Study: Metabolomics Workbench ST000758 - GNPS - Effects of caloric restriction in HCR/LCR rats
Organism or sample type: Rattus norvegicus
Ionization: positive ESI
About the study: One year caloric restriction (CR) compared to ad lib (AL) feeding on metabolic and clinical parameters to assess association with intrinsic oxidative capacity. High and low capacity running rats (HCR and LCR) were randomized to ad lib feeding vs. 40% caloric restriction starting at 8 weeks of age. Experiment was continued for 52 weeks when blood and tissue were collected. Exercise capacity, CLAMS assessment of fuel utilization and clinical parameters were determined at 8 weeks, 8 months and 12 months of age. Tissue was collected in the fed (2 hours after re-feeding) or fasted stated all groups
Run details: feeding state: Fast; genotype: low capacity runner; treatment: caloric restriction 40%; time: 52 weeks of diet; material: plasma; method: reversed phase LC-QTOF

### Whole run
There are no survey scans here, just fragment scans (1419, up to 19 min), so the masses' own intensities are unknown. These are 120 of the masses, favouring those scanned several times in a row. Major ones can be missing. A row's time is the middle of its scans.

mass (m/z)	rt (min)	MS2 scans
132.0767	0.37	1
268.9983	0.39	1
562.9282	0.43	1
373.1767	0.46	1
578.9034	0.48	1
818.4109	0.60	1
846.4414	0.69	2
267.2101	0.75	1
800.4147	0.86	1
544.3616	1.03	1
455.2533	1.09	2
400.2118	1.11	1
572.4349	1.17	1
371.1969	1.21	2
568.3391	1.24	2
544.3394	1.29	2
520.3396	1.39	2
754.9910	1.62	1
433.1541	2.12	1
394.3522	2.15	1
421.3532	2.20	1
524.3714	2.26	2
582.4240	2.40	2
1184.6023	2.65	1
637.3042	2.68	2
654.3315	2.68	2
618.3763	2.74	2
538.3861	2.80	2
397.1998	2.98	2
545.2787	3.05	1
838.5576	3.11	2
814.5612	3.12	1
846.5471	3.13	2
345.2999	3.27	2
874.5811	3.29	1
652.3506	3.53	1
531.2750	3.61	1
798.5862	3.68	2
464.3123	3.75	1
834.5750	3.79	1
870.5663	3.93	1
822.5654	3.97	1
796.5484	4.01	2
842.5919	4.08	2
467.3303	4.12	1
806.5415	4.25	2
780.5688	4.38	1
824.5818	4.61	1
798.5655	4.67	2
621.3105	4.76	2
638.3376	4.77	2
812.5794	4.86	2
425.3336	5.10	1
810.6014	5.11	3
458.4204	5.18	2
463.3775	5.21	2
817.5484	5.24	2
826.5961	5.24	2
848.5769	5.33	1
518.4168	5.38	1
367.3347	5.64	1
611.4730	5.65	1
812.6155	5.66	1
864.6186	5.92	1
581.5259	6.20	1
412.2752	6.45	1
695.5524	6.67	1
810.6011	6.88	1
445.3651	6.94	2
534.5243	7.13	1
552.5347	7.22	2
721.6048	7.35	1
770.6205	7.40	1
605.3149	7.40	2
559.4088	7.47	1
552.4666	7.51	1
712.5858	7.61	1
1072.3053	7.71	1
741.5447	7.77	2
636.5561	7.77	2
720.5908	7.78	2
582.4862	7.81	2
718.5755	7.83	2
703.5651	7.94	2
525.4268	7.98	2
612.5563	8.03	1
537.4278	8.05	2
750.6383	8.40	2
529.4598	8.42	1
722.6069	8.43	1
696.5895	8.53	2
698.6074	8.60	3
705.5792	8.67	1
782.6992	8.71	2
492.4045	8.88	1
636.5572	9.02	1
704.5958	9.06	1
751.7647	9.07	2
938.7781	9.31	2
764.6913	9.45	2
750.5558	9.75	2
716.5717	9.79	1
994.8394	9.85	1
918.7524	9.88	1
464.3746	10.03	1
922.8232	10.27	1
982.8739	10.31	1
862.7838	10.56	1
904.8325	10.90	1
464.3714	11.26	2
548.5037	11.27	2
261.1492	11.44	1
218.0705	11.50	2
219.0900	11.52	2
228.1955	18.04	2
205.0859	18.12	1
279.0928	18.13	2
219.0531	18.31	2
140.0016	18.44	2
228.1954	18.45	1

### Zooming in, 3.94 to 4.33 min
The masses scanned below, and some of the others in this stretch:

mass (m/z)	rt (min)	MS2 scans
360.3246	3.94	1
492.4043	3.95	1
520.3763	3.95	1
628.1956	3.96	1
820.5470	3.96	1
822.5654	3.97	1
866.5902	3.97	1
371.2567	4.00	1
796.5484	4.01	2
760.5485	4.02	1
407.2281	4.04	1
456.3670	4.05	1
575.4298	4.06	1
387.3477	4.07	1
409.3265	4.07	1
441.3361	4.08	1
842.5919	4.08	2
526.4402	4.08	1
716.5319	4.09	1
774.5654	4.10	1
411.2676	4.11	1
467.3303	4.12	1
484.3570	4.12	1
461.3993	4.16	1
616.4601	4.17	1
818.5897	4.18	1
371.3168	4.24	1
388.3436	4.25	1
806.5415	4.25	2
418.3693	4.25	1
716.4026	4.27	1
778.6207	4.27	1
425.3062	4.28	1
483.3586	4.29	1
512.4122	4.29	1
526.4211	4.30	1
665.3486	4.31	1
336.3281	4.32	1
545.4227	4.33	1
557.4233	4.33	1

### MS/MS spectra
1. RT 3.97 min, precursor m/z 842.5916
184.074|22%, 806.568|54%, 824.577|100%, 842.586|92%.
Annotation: Tentatively the lipid PC 38:4;O2 (C46H84NO10P, [M+H]+). Another ion of the same compound would help confirm this. Confidence 0.66.
Peaks: 184.074 = C5H15NO4P+ | 806.568 = C46H81NO8P+ loss of 2 H2O | 824.577 = C46H83NO9P+ loss of H2O | 842.586 = C46H85NO10P+ (precursor)

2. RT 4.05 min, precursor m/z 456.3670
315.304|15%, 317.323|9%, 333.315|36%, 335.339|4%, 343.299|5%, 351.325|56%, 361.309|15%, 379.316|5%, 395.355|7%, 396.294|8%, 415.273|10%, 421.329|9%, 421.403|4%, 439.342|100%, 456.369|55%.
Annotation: Ion C26H50NO5+, likely [M+NH4]+ of C26H46O5; structure open. Confidence 0.97.
Peaks: 315.304 = C23H39+ | 317.323 = C23H41+ | 333.315 = C23H41O+ | 343.299 = C24H39O+ | 351.325 = C23H43O2+ | 361.309 = C24H41O2+ | 395.355 = C25H47O3+ loss of CH3NO2 | 439.342 = C26H47O5+ loss of NH3 | 456.369 = C26H50NO5+ (precursor)
Possible structures for C26H46O5 [M+NH4]+ (probability): CCCCCCCCCCCCCCCCCC=C1CC(CO)(COC(C)=O)OC1=O (0.46) | something else (0.54)

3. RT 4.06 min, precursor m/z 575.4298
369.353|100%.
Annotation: Ion C35H59O6+, likely [M+H]+ of C35H58O6; structure open. Confidence 0.76. Likely class: Steroids and steroid derivatives.
Peaks: 369.353 = C27H45+
Possible structures for C35H58O6 [M+H]+ (probability): CC(C)CCCC(C)C1CCC2C3CC=C4CC(OC(=O)CCC(=O)OCCOCCO)CCC4(C)C3CCC12C (0.23) | COCCOC(=O)C(CCO)C(=O)OC1CCC2(C)C(=CCC3C2CCC2(C)C(C(C)CCCC(C)C)CCC32)C1 (0.17) | CC(C)CCCC(C)C1CCC2C3CC=C4CC(OC(=O)OCC5CC(O)CC(O)C5O)CCC4(C)C3CCC12C (0.06) | CC(C)CCCC(C)C1CCC2C3CC=C4CC(C(CCOCCO)(CC(=O)O)C(=O)O)CCC4(C)C3CCC12C (0.05) | something else (0.49)

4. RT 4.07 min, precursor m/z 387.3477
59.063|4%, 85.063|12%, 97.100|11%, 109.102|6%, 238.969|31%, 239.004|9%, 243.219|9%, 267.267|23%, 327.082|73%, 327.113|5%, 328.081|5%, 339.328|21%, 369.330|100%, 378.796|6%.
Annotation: Ion formula C23H47O4+; adduct and structure open. A better scan would help confirm this.

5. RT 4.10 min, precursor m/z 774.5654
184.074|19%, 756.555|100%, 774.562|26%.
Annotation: Probably PC 34:2;O, C42H80NO9P, as [M+H]+. Confidence 0.75.
Peaks: 184.074 = C5H15NO4P+ | 756.555 = C42H79NO8P+ loss of H2O | 774.562 = C42H81NO9P+ (precursor)

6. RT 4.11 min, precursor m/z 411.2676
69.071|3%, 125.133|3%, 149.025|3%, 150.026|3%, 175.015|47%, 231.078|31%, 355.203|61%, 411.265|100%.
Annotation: Best ion formula, uncertain: C23H40O4P+. Confidence 0.57.
Peaks: 69.071 = C5H9+ | 125.133 = C9H17+ | 175.015 = C6H8O4P+ | 231.078 = C10H16O4P+ | 355.203 = C19H32O4P+ loss of C4H8 | 411.265 = C23H40O4P+ (precursor)
Possible structures for C23H39O4P [M+H]+ (probability): CCCCOP(=O)(OCCCC)Oc1ccc(C2CCC(CCC)CC2)cc1 (in silico) (0.15) | something else (0.85)

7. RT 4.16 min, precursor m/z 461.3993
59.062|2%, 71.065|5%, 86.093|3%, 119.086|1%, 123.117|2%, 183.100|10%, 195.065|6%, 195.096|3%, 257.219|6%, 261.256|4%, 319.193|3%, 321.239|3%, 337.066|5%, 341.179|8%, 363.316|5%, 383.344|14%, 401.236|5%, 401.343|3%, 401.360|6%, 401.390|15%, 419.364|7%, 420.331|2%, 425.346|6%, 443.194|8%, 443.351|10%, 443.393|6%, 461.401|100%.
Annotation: Best ion formula, uncertain: C30H53O3+.

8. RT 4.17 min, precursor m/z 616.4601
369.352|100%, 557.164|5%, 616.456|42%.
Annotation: Best ion formula, uncertain: C37H62NO6+. Confidence 0.65.
Peaks: 369.352 = C27H45+ | 616.456 = C37H62NO6+ (precursor)
Possible structures for C37H58O6 [M+NH4]+ (probability): CC(=O)OCC1OC(OC2CCC3(C)C(=CCC4C3CCC3(C)C(C(C)CCCC(C)C)CCC43)C2)C=CC1OC(C)=O (0.46) | C=C(C)C(=O)OCCOC(=O)CCC(=O)OC1CCC2(C)C(=CCC3C2CCC2(C)C(C(C)CCCC(C)C)CCC32)C1 (0.05) | something else (0.49)

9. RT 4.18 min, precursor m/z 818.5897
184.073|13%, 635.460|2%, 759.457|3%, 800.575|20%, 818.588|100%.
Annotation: Best ion formula, uncertain: C44H85NO10P+. A better scan would help confirm this.

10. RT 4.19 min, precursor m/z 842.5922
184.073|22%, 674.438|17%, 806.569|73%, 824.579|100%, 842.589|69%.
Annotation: Probably PC 38:4;O2, C46H84NO10P, as [M+H]+. Another ion of the same compound would help confirm this. Confidence 0.74.
Peaks: 184.073 = C5H15NO4P+ | 674.438 = C35H65NO9P+ | 806.569 = C46H81NO8P+ loss of 2 H2O | 824.579 = C46H83NO9P+ loss of H2O | 842.589 = C46H85NO10P+ (precursor)

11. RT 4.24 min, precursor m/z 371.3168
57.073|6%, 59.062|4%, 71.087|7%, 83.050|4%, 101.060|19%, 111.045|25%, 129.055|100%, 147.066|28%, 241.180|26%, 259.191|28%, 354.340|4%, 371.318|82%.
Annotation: Level 2: Di(2-ethylhexyl) adipate | C22H42O4 | [M+H]+ | CCCCC(CC)COC(=O)CCCCC(=O)OCC(CC)CCCC. (Fatty Acyls).
Peaks: 71.087 = C5H11+ | 83.050 = C5H7O+ | 101.060 = C5H9O2+ | 111.045 = C6H7O2+ | 129.055 = C6H9O3+ | 147.066 = C6H11O4+ | 241.180 = C14H25O3+ | 259.191 = C14H27O4+ | 371.318 = C22H43O4+ (precursor)

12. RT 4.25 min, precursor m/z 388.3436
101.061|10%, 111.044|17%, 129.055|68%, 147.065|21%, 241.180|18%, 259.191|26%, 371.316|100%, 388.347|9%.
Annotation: Appears at about the same time as scan 11, and the two masses fit one molecule, C22H42O4, as [M+H]+ there and [M+NH4]+ here. [M+NH4]+ of C22H42O4, probably Di(2-ethylhexyl) adipate, CCCCC(CC)COC(=O)CCCCC(=O)OCC(CC)CCCC. Confidence 0.85. Likely class: Fatty Acyls.
Peaks: 101.061 = C5H9O2+ | 111.044 = C6H7O2+ | 129.055 = C6H9O3+ | 147.065 = C6H11O4+ | 259.191 = C14H27O4+ | 371.316 = C22H43O4+ loss of NH3 | 388.347 = C22H46NO4+ (precursor)
Possible structures for C22H42O4 [M+NH4]+ (probability): Di(2-ethylhexyl) adipate, CCCCC(CC)COC(=O)CCCCC(=O)OCC(CC)CCCC (0.85) | Dioctyl adipate, CCCCCCCCOC(=O)CCCCC(=O)OCCCCCCCC (0.07) | something else (0.08)

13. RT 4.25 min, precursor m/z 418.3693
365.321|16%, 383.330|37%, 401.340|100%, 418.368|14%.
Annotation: [M+NH4]+ of C27H44O2; best candidate, uncertain: 7-Oxocholesterol, CC(C)CCCC(C)C1CCC2C3C(=O)C=C4CC(O)CCC4(C)C3CCC12C. Confidence 0.51. Likely class: Steroids and steroid derivatives.
Peaks: 365.321 = C27H41+ loss of 2 H2O + NH3 | 383.330 = C27H43O+ loss of H2O + NH3 | 401.340 = C27H45O2+ loss of NH3 | 418.368 = C27H48NO2+ (precursor)
Possible structures for C27H44O2 [M+NH4]+ (probability): 7-Oxocholesterol, CC(C)CCCC(C)C1CCC2C3C(=O)C=C4CC(O)CCC4(C)C3CCC12C (0.51) | CC(C)CCCC(C)C1CCC2C3CC(O)C4=CC(=O)CCC4(C)C3CCC12C (0.11) | CC(C)CCCC(C)C1CCC2C3CCC45OC4C(=O)CCC5(C)C3CCC12C (0.06) | CC(C)CCCC(C)C1CCC2C3CC(O)=C4CC5OC5CC4(C)C3CCC12C (0.03) | something else (0.29)

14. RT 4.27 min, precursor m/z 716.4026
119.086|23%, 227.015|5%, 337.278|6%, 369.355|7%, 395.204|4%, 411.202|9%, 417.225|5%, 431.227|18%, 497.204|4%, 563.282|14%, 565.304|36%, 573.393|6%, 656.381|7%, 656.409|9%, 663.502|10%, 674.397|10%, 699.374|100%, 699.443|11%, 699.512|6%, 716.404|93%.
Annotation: Fragments with one fitting formula: 119.086 C9H11+. Candidate ion formulas, none certain: C43H53F3N3O3+ 0.15. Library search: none.

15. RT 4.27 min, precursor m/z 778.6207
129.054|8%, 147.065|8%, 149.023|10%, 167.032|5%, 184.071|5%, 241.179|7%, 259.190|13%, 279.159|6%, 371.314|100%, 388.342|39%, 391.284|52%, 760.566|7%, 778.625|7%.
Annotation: Best ion formula, uncertain: C46H84NO8+. Another ion of the same compound would help confirm this. Confidence 0.65.
Peaks: 129.054 = C6H9O3+ | 147.065 = C6H11O4+ | 149.023 = C8H5O3+ | 241.179 = C14H25O3+ | 259.190 = C14H27O4+ | 279.159 = C16H23O4+ | 371.314 = C22H43O4+ | 388.342 = C22H46NO4+ | 391.284 = C24H39O4+ | 778.625 = C46H84NO8+ (precursor)

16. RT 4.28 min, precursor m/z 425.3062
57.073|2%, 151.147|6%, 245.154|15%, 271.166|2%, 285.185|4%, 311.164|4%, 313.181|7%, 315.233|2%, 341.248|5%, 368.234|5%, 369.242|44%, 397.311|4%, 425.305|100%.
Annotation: Best ion formula, uncertain: C28H41O3+. Confidence 0.87.
Peaks: 151.147 = C11H19+ | 245.154 = C16H21O2+ | 285.185 = C19H25O2+ | 311.164 = C20H23O3+ | 313.181 = C20H25O3+ | 315.233 = C21H31O2+ | 341.248 = C23H33O2+ loss of C5H8O | 368.234 = C24H32O3+• | 369.242 = C24H33O3+ loss of C4H8 | 397.311 = C27H41O2+ loss of CO | 425.305 = C28H41O3+ (precursor)

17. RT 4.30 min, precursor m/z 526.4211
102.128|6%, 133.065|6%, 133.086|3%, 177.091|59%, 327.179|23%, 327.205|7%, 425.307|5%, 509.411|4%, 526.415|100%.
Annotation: Fragments with one fitting formula: 102.128 C6H16N+. Candidate ion formulas, none certain: C29H56N3O5+ 0.13. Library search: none.

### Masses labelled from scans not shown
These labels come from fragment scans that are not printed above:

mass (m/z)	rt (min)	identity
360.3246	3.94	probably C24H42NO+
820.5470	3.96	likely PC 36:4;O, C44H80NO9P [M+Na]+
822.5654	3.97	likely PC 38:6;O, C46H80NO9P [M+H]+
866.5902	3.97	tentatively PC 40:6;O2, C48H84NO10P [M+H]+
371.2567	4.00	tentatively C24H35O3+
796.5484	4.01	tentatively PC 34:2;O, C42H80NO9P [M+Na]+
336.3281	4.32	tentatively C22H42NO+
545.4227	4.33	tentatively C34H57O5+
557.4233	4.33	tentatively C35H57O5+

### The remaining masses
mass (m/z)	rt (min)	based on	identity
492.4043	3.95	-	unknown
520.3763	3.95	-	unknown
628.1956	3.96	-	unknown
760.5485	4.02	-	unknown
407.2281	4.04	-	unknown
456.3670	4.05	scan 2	probably C26H46O5 [M+NH4]+
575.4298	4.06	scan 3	probably C35H58O6 [M+H]+
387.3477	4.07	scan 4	probably C23H47O4+
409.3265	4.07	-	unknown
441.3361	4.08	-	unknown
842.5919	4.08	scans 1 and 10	likely PC 38:4;O2, C46H84NO10P [M+H]+
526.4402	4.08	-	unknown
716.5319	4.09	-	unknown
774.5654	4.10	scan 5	likely PC 34:2;O, C42H80NO9P [M+H]+
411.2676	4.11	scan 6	tentatively C23H40O4P+
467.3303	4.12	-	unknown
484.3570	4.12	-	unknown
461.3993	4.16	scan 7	tentatively C30H53O3+
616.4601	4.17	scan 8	tentatively C37H62NO6+
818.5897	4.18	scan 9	tentatively C44H85NO10P+
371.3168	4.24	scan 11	putatively Di(2-ethylhexyl) adipate, C22H42O4 [M+H]+, usually a lab contaminant
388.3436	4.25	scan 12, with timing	probably [M+NH4]+ of the molecule that gives 371.3168 (putatively Di(2-ethylhexyl) adipate), usually a lab contaminant
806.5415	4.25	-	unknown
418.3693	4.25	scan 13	tentatively 7-Oxocholesterol, C27H44O2 [M+NH4]+
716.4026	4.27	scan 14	unknown
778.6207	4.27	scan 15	tentatively C46H84NO8+
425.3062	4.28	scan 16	tentatively C28H41O3+
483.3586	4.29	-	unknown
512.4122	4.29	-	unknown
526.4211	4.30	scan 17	unknown
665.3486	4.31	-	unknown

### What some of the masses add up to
- At 4.24 min, 2 masses probably come from one molecule, putatively Di(2-ethylhexyl) adipate (C22H42O4), usually a lab contaminant: 371.3168 [M+H]+ and 388.3436 [M+NH4]+.